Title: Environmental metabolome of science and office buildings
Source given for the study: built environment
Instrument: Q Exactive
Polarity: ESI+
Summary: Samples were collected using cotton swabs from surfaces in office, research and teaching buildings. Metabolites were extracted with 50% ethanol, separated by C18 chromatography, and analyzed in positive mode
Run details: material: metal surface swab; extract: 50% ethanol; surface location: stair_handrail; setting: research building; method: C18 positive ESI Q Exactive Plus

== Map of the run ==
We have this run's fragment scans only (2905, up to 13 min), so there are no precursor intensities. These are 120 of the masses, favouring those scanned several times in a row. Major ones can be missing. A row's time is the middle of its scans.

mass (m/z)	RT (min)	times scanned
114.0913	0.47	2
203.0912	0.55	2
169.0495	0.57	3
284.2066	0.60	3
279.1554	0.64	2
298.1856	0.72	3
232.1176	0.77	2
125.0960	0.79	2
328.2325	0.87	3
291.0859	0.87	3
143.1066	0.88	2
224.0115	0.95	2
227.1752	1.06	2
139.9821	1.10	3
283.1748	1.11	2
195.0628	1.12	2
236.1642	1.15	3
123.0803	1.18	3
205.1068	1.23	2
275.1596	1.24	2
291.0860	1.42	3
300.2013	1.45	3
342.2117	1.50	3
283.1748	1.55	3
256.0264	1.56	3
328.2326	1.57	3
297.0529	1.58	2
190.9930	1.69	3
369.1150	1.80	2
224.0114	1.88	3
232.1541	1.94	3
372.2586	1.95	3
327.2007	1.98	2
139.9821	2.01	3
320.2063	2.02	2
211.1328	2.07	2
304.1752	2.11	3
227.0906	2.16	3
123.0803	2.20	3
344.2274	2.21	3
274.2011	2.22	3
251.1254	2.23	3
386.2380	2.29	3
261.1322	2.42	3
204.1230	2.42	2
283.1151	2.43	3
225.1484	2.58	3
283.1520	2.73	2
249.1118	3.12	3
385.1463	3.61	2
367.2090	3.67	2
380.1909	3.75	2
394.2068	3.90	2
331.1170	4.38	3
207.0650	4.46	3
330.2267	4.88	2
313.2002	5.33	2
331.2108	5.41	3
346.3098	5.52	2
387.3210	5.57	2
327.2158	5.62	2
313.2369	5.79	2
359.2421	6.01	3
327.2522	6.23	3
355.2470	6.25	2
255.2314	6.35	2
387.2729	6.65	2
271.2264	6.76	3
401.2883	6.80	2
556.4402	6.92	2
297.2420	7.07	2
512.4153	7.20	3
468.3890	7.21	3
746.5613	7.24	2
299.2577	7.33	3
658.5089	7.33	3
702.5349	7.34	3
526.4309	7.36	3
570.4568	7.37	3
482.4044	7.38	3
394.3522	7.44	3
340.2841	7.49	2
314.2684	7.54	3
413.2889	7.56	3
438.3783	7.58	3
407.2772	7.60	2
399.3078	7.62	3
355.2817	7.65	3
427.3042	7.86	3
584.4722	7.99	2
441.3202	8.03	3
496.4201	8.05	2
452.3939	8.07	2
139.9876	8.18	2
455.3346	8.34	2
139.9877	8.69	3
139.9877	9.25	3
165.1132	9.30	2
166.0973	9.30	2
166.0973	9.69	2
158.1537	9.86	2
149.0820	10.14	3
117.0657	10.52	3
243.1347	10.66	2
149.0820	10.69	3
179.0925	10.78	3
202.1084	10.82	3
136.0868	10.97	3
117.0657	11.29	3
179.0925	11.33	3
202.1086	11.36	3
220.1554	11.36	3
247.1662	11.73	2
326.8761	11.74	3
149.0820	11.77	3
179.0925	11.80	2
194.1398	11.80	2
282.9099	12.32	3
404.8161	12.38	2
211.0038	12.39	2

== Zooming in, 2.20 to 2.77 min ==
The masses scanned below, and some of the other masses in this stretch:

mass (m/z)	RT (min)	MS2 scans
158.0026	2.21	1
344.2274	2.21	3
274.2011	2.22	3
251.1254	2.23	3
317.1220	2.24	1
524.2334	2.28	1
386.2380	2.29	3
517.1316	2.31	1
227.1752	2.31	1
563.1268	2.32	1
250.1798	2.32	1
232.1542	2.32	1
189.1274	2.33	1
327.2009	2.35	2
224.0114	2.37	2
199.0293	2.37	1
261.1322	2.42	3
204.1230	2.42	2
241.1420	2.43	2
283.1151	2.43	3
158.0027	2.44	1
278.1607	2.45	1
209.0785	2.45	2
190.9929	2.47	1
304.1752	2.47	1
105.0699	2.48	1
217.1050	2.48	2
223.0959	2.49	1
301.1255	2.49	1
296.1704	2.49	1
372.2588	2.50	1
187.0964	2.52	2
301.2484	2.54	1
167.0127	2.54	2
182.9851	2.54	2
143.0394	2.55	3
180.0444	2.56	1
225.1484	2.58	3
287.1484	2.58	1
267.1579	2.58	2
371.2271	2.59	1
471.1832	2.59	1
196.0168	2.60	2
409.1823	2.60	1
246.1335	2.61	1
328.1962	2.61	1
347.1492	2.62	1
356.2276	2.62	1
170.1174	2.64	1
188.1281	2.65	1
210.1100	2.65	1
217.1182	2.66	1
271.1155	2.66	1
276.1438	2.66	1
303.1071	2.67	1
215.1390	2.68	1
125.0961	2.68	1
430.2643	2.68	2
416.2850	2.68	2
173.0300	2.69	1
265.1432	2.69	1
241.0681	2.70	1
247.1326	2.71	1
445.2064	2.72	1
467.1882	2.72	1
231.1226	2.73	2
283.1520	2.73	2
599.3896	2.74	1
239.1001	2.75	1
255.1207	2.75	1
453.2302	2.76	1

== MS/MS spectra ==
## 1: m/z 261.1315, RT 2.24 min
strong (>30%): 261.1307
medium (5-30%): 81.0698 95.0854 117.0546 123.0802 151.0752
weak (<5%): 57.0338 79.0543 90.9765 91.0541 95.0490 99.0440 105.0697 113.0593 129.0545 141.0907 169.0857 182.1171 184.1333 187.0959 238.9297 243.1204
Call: Neutral losses: H2O to 243.1204. Small ions: 141.0907 C8H13O2+, 129.0545 C6H9O3+, 123.0802 C8H11O+, 117.0546 C5H9O3+, 113.0593 C6H9O2+, 105.0697 C8H9+, 99.0440 C5H7O2+, 95.0854 C7H11+, 95.0490 C6H7O+, 91.0541 C7H7+, 81.0698 C6H9+, 79.0543 C6H7+, 57.0338 C3H5O+.

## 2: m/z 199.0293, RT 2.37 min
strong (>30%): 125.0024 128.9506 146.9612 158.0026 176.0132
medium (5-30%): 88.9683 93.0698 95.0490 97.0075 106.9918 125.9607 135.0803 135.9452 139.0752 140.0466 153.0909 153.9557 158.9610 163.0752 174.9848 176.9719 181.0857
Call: Unassigned.

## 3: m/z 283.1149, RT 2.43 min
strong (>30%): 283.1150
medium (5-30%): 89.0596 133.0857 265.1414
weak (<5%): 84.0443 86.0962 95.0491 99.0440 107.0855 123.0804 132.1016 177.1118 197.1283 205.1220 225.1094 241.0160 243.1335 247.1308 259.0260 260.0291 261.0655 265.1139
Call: Tentative composition C12H20NaO6+. Another ion of the same compound would help confirm this.
Peak assignments:
  89.0596 = C4H9O2+ (loss of C8H11NaO4)
  95.0491 = C6H7O+ (loss of C6H13NaO5)
  99.0440 = C5H7O2+ (loss of C7H13NaO4)
  107.0855 = C8H11+ (loss of C4H9NaO6)
  123.0804 = C8H11O+ (loss of C4H9NaO5)
  133.0857 = C6H13O3+ (loss of C6H7NaO3)
  177.1118 = C8H17O4+ (loss of C4H3NaO2)
  225.1094 = C10H18NaO4+ (loss of C2H2O2)
  283.1150 = C12H20NaO6+ (precursor)

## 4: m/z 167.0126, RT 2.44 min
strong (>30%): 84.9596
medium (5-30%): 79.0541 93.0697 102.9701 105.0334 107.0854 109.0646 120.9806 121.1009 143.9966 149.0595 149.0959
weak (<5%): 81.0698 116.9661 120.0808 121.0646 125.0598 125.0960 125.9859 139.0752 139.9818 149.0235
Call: Likely inorganic or metal-containing ion.

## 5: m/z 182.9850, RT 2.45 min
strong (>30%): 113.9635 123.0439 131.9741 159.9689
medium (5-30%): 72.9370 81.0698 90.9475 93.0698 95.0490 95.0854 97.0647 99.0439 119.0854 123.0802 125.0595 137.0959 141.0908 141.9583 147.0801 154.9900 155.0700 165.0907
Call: Reads as iron adduct ion (FeC5H7N2O2+).

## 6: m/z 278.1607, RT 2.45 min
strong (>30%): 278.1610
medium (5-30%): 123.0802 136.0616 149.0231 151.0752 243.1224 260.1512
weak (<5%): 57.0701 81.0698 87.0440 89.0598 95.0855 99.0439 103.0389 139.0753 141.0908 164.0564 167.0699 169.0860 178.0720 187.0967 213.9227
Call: Likely formula C12H20O6 ([M+NH4]+, ion C12H24NO6+). A better scan would help confirm this.
Peak assignments:
  57.0701 = C4H9+
  81.0698 = C6H9+ (loss of C6H15NO6)
  87.0440 = C4H7O2+ (loss of C8H17NO4)
  89.0598 = C4H9O2+ (loss of C8H15NO4)
  95.0855 = C7H11+ (loss of C5H13NO6)
  99.0439 = C5H7O2+ (loss of C7H17NO4)
  103.0389 = C4H7O3+ (loss of C8H17NO3)
  123.0802 = C8H11O+
  139.0753 = C8H11O2+
  141.0908 = C8H13O2+ (loss of C4H11NO4)
  149.0231 = C8H5O3+
  151.0752 = C9H11O2+
  167.0699 = C9H11O3+
  169.0860 = C9H13O3+
  187.0967 = C9H15O4+ (loss of C3H9NO2)
  243.1224 = C12H19O5+ (loss of H2O + NH3)
  278.1610 = C12H24NO6+ (precursor)

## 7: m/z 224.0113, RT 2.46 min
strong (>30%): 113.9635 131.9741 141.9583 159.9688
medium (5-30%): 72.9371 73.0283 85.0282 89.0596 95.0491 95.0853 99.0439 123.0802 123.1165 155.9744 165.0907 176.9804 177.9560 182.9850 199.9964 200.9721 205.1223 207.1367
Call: Reads as iron adduct ion (FeC7H10N3O2+).

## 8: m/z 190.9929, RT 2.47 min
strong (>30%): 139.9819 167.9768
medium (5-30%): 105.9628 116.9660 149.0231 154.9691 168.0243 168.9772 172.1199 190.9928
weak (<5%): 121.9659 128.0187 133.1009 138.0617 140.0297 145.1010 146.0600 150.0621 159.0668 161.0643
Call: Likely inorganic or metal-containing ion.

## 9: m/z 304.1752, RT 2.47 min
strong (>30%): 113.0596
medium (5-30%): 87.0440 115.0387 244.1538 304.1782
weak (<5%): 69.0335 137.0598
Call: Tentatively C=C(C)C(=O)OCCOCCOCCOC(=O)C(=C)C or a related isomer (C14H22O6, [M+NH4]+).
Peak assignments:
  87.0440 = C4H7O2+
  113.0596 = C6H9O2+ (loss of C8H17NO4)
  115.0387 = C5H7O3+ (loss of C9H19NO3)
  244.1538 = C12H22NO4+ (loss of C2H4O2)
  304.1782 = C14H26NO6+ (precursor)
Structure candidates for C14H22O6 [M+NH4]+, most likely first:
  0.41 C=C(C)C(=O)OCCOCCOCCOC(=O)C(=C)C
  0.59 none of these

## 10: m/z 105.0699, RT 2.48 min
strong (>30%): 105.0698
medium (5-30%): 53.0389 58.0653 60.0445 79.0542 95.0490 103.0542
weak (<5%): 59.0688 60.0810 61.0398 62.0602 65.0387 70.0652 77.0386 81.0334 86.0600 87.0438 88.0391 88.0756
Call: Composition C8H9+; not identified further. May be an in-source fragment.

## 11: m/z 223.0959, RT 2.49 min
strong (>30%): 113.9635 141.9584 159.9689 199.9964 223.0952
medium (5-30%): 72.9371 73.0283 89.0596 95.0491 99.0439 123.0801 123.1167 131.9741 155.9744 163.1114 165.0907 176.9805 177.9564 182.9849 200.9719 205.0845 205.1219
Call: Tentative composition C12H15O4+. Another ion of the same compound would help confirm this. Some main peaks are unassigned, so the spectrum may be mixed.

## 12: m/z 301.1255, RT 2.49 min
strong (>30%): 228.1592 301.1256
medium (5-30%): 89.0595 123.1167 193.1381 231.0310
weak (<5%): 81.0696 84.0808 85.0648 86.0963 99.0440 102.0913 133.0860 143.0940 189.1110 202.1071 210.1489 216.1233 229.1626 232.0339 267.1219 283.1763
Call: Tentative composition C12H22NaO7+. Another ion of the same compound would help confirm this.

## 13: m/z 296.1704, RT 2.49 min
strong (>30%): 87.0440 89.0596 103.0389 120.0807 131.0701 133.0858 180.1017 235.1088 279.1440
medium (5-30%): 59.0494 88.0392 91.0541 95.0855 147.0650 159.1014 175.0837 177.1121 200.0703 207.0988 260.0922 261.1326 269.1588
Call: Tentative composition C12H26NO7+.
Peak assignments:
  59.0494 = C3H7O+
  87.0440 = C4H7O2+
  89.0596 = C4H9O2+
  91.0541 = C7H7+
  95.0855 = C7H11+
  103.0389 = C4H7O3+ (loss of C8H19NO4)
  131.0701 = C6H11O3+ (loss of C6H15NO4)
  133.0858 = C6H13O3+ (loss of C6H13NO4)
  147.0650 = C6H11O4+ (loss of C6H15NO3)
  159.1014 = C8H15O3+ (loss of C4H11NO4)
  177.1121 = C8H17O4+ (loss of C4H9NO3)
  180.1017 = C10H14NO2+
  261.1326 = C12H21O6+ (loss of H2O + NH3)
  269.1588 = C11H25O7+ (loss of HCN)
  279.1440 = C12H23O7+ (loss of NH3)

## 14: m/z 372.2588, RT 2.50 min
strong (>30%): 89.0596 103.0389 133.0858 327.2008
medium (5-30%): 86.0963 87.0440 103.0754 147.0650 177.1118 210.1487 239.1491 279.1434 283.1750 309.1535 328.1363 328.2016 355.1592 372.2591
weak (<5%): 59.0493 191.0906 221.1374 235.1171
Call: Likely formula C16H34O8 ([M+NH4]+, ion C16H38NO8+).
Peak assignments:
  59.0493 = C3H7O+
  87.0440 = C4H7O2+
  89.0596 = C4H9O2+
  103.0389 = C4H7O3+
  103.0754 = C5H11O2+
  133.0858 = C6H13O3+
  147.0650 = C6H11O4+
  177.1118 = C8H17O4+
  191.0906 = C8H15O5+
  239.1491 = C10H23O6+ (loss of C6H15NO2)
  283.1750 = C12H27O7+ (loss of C4H11NO)
  327.2008 = C14H31O8+ (loss of C2H7N)
  372.2591 = C16H38NO8+ (precursor)
Structure candidates for C16H34O8 [M+NH4]+, most likely first:
  0.13 CCOCCOCCOCCOCCOCCOCCOCCO
  0.87 none of these

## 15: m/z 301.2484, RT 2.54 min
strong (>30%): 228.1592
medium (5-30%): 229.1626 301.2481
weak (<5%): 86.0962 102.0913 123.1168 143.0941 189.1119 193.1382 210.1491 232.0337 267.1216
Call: Ranked ion formulas (unconfirmed): C16H33N2O3+, score 0.15.

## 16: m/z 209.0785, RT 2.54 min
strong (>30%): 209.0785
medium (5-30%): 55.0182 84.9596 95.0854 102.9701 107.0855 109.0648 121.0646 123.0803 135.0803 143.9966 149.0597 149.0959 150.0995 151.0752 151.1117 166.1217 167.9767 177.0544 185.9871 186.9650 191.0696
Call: Tentative composition C9H14NaO4+.

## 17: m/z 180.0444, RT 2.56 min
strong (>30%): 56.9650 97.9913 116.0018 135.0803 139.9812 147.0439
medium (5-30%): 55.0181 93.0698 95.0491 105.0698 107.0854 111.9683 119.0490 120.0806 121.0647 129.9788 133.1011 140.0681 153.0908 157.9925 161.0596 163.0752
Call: Small ions: 105.0698 C8H9+, 55.0181 C3H3O+.

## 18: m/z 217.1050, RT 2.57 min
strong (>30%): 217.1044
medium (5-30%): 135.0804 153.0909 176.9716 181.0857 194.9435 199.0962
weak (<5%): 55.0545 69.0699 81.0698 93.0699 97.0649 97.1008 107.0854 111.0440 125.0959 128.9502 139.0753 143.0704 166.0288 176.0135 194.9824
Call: Tentative composition C8H18NaO5+. A better scan would help confirm this.

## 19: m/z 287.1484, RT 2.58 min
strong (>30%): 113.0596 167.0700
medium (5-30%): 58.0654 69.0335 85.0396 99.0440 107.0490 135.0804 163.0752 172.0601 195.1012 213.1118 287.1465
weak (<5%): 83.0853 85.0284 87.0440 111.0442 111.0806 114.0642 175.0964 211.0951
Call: [M+H]+ of C14H22O6; best candidate, uncertain: C=C(C)C(=O)OCCOCCOCCOC(=O)C(=C)C. A better scan would help confirm this.
Peak assignments:
  69.0335 = C4H5O+
  83.0853 = C6H11+
  99.0440 = C5H7O2+ (loss of C9H16O4)
  107.0490 = C7H7O+ (loss of C7H16O5)
  113.0596 = C6H9O2+ (loss of C8H14O4)
  135.0804 = C9H11O+ (loss of C5H12O5)
  167.0700 = C9H11O3+ (loss of C5H12O3)
  175.0964 = C8H15O4+ (loss of C6H8O2)
  195.1012 = C11H15O3+ (loss of C3H8O3)
  213.1118 = C11H17O4+ (loss of C3H6O2)
  287.1465 = C14H23O6+ (precursor)
Structure candidates for C14H22O6 [M+H]+, most likely first:
  0.62 C=C(C)C(=O)OCCOCCOCCOC(=O)C(=C)C
  0.38 none of these

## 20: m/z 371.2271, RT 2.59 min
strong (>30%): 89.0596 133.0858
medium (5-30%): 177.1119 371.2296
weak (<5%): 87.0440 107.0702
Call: [M+H]+ of C16H34O9: Octaethylene glycol, OCCOCCOCCOCCOCCOCCOCCOCCO. Likely class: Organooxygen compounds.
Peak assignments:
  89.0596 = C4H9O2+ (*CCOCCO)
  133.0858 = C6H13O3+ (*CCOCCOCCO)
  177.1119 = C8H17O4+ (*CCOCCOCCOCCO)
  371.2296 = C16H35O9+ (precursor)
Structure candidates for C16H34O9 [M+H]+, most likely first:
  0.92 Octaethylene glycol, OCCOCCOCCOCCOCCOCCOCCOCCO
  0.08 none of these

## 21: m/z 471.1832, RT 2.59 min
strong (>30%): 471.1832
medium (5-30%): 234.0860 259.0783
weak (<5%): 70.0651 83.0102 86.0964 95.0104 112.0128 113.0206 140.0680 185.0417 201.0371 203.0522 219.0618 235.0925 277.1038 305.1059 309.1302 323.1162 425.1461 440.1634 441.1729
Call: Neutral losses: CH2O to 441.1729. Small ions: 86.0964 C5H12N+, 70.0651 C4H8N+.

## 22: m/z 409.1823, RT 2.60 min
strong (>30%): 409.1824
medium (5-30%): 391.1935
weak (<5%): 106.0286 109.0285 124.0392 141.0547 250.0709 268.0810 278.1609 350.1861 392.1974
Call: Comes out with scan 20, and the two masses fit one molecule, C16H34O9, as [M+H]+ there and [M+K]+ here. That would make the ion C16H34KO9+.

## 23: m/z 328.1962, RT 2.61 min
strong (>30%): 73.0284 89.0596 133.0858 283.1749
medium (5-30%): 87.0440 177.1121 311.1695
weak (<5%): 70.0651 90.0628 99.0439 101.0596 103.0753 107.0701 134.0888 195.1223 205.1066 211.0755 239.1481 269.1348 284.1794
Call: Likely O=COCCOCCOCCOCCOCCOCCO (C13H26O8, [M+NH4]+). Likely class: Carboxylic acids and derivatives.
Peak assignments:
  73.0284 = C3H5O2+
  87.0440 = C4H7O2+
  89.0596 = C4H9O2+ (*CCOCCO)
  99.0439 = C5H7O2+
  103.0753 = C5H11O2+
  133.0858 = C6H13O3+ (*CCOCCOCCO)
  177.1121 = C8H17O4+ (*CCOCCOCCOCCO)
  239.1481 = C10H23O6+ (loss of C3H7NO2)
  283.1749 = C12H27O7+ (loss of CH3NO)
  311.1695 = C13H27O8+ (loss of NH3)
Structure candidates for C13H26O8 [M+NH4]+, most likely first:
  0.74 O=COCCOCCOCCOCCOCCOCCO
  0.26 none of these

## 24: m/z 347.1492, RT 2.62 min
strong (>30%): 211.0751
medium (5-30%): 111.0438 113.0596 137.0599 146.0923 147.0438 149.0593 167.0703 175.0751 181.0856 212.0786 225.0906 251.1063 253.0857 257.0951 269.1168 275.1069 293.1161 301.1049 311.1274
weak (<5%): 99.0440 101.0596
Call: Tentatively Oc1ccc2cc1-c1cc(ccc1O)CC(O)C(O)CC(O)C(O)C2 or a related isomer (C19H22O6, [M+H]+).
Peak assignments:
  99.0440 = C5H7O2+
  101.0596 = C5H9O2+
  111.0438 = C6H7O2+
  113.0596 = C6H9O2+
  137.0599 = C8H9O2+
  147.0438 = C9H7O2+
  149.0593 = C9H9O2+ (loss of C10H14O4)
  167.0703 = C9H11O3+ (loss of C10H12O3)
  175.0751 = C11H11O2+ (loss of C8H12O4)
  181.0856 = C10H13O3+ (loss of C9H10O3)
  211.0751 = C14H11O2+ (loss of C5H12O4)
  225.0906 = C15H13O2+ (loss of C4H10O4)
  251.1063 = C17H15O2+
  253.0857 = C16H13O3+
  257.0951 = C19H13O+
  269.1168 = C17H17O3+ (loss of C2H6O3)
  275.1069 = C19H15O2+
  293.1161 = C19H17O3+ (loss of 3 H2O)
  311.1274 = C19H19O4+ (loss of 2 H2O)
Structure candidates for C19H22O6 [M+H]+, most likely first:
  0.35 Oc1ccc2cc1-c1cc(ccc1O)CC(O)C(O)CC(O)C(O)C2
  0.08 Oc1ccc2cc1-c1cc(ccc1O)CC(O)C(O)C(O)CC(O)C2
  0.57 none of these

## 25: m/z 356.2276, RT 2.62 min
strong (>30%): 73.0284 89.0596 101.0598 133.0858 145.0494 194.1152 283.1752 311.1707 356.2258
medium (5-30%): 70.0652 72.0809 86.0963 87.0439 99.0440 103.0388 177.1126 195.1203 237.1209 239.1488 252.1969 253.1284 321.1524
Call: Tentative composition C15H34NO8+.
Peak assignments:
  73.0284 = C3H5O2+
  87.0439 = C4H7O2+
  89.0596 = C4H9O2+
  99.0440 = C5H7O2+
  101.0598 = C5H9O2+
  103.0388 = C4H7O3+
  133.0858 = C6H13O3+
  145.0494 = C6H9O4+
  177.1126 = C8H17O4+ (loss of C7H17NO4)
  239.1488 = C10H23O6+ (loss of C5H11NO2)
  253.1284 = C10H21O7+ (loss of C5H13NO)
  283.1752 = C12H27O7+ (loss of C3H7NO)
  311.1707 = C13H27O8+ (loss of C2H7N)
  356.2258 = C15H34NO8+ (precursor)

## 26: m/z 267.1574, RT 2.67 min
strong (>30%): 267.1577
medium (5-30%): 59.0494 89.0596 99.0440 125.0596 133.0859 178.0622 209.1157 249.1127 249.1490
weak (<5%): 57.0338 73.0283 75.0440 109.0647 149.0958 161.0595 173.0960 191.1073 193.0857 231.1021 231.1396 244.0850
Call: Small ions: 149.0958 C10H13O+, 133.0859 C6H13O3+, 125.0596 C7H9O2+, 109.0647 C7H9O+, 99.0440 C5H7O2+, 89.0596 C4H9O2+, 75.0440 C3H7O2+, 73.0283 C3H5O2+, 59.0494 C3H7O+, 57.0338 C3H5O+.

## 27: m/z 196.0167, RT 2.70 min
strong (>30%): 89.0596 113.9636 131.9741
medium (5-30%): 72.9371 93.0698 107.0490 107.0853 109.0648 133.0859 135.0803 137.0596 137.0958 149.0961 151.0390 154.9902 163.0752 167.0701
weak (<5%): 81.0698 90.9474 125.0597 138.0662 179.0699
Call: Reads as iron adduct ion (FeC6H10N3O+).

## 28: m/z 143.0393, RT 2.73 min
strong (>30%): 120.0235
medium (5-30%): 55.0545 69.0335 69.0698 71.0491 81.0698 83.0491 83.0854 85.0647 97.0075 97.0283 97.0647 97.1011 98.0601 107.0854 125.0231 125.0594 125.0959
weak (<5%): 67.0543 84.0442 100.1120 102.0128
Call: Small ions: 98.0601 C5H8NO+, 97.0647 C6H9O+, 83.0491 C5H7O+, 81.0698 C6H9+, 71.0491 C4H7O+, 69.0698 C5H9+, 69.0335 C4H5O+.

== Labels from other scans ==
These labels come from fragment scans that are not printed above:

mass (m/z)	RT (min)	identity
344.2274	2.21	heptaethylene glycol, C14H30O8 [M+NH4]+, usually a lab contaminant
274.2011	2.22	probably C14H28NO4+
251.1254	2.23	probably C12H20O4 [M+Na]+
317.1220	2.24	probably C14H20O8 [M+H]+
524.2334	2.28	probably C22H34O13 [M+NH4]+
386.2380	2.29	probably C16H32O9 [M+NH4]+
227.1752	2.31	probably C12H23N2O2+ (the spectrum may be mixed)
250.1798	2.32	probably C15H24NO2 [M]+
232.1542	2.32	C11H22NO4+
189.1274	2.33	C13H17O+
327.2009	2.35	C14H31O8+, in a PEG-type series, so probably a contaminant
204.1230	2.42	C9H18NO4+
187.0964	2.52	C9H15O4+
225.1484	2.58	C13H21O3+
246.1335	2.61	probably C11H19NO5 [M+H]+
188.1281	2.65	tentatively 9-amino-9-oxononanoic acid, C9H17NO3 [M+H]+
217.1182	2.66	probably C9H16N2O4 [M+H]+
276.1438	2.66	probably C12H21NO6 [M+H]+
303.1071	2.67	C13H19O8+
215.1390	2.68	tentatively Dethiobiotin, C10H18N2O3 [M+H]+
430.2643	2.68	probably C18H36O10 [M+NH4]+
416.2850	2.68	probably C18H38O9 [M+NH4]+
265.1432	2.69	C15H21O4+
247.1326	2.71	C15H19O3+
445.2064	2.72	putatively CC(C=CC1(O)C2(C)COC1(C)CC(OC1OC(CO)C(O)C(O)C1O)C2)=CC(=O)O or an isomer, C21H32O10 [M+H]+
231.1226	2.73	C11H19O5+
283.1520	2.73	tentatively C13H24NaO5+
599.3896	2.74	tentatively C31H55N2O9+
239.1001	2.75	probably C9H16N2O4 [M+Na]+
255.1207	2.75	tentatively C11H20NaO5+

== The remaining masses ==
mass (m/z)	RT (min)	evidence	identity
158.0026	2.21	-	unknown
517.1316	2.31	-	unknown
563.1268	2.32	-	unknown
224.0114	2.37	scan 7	probably an iron adduct ion
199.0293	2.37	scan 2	unknown
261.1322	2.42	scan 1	unknown
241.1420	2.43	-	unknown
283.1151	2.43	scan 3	tentatively C12H20NaO6+
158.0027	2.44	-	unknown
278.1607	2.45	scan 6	probably C12H20O6 [M+NH4]+
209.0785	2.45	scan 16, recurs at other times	tentatively C9H14NaO4+ (perhaps background, or a peak's tail)
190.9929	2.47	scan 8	probably an inorganic or metal-containing ion
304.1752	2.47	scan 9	tentatively C=C(C)C(=O)OCCOCCOCCOC(=O)C(=C)C or an isomer, C14H22O6 [M+NH4]+, usually a lab contaminant
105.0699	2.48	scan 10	probably C8H9+
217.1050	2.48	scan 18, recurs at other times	tentatively C8H18NaO5+ (perhaps background, or a peak's tail)
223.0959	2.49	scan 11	tentatively C12H15O4+ (the spectrum may be mixed)
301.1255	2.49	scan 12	tentatively C12H22NaO7+
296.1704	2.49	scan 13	tentatively C12H26NO7+
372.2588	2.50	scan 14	probably C16H34O8 [M+NH4]+
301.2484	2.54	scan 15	unknown
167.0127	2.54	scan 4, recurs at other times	probably an inorganic or metal-containing ion (perhaps background, or a peak's tail)
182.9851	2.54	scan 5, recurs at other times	probably an iron adduct ion (perhaps background, or a peak's tail)
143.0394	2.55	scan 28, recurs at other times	unknown (perhaps background, or a peak's tail)
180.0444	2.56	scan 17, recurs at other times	unknown (perhaps background, or a peak's tail)
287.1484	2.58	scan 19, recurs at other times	tentatively C=C(C)C(=O)OCCOCCOCCOC(=O)C(=C)C, C14H22O6 [M+H]+, usually a lab contaminant (perhaps background, or a peak's tail)
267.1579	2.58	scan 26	unknown
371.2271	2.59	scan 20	Octaethylene glycol, C16H34O9 [M+H]+, usually a lab contaminant
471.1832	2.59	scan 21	unknown
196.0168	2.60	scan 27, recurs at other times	probably an iron adduct ion (perhaps background, or a peak's tail)
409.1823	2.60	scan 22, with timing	probably [M+K]+ of the molecule that gives 371.2271 (Octaethylene glycol), usually a lab contaminant
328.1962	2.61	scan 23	likely O=COCCOCCOCCOCCOCCOCCO, C13H26O8 [M+NH4]+, usually a lab contaminant
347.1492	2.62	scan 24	tentatively Oc1ccc2cc1-c1cc(ccc1O)CC(O)C(O)CC(O)C(O)C2 or an isomer, C19H22O6 [M+H]+
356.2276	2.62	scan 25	tentatively C15H34NO8+
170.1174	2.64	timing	probably [M+H-H2O]+ of the molecule that gives 188.1281 (tentatively 9-amino-9-oxononanoic acid)
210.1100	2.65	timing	probably [M+Na]+ of the molecule that gives 188.1281 (tentatively 9-amino-9-oxononanoic acid)
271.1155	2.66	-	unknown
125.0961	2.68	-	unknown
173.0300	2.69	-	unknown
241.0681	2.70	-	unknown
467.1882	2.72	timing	probably [M+Na]+ of the molecule that gives 445.2064 (C21H32O10)
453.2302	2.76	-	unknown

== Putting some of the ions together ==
- At 2.59 min, 2 masses probably come from one molecule, Octaethylene glycol (C16H34O9), usually a lab contaminant: 371.2271 [M+H]+ and 409.1823 [M+K]+.
- At 2.65 min, 3 masses probably come from one molecule, tentatively 9-amino-9-oxononanoic acid (C9H17NO3): 188.1281 [M+H]+, 210.1100 [M+Na]+ and 170.1174 [M+H-H2O]+.
- At 2.72 min, 2 masses probably come from one molecule, putatively CC(C=CC1(O)C2(C)COC1(C)CC(OC1OC(CO)C(O)C(O)C1O)C2)=CC(=O)O or an isomer (C21H32O10): 445.2064 [M+H]+ and 467.1882 [M+Na]+.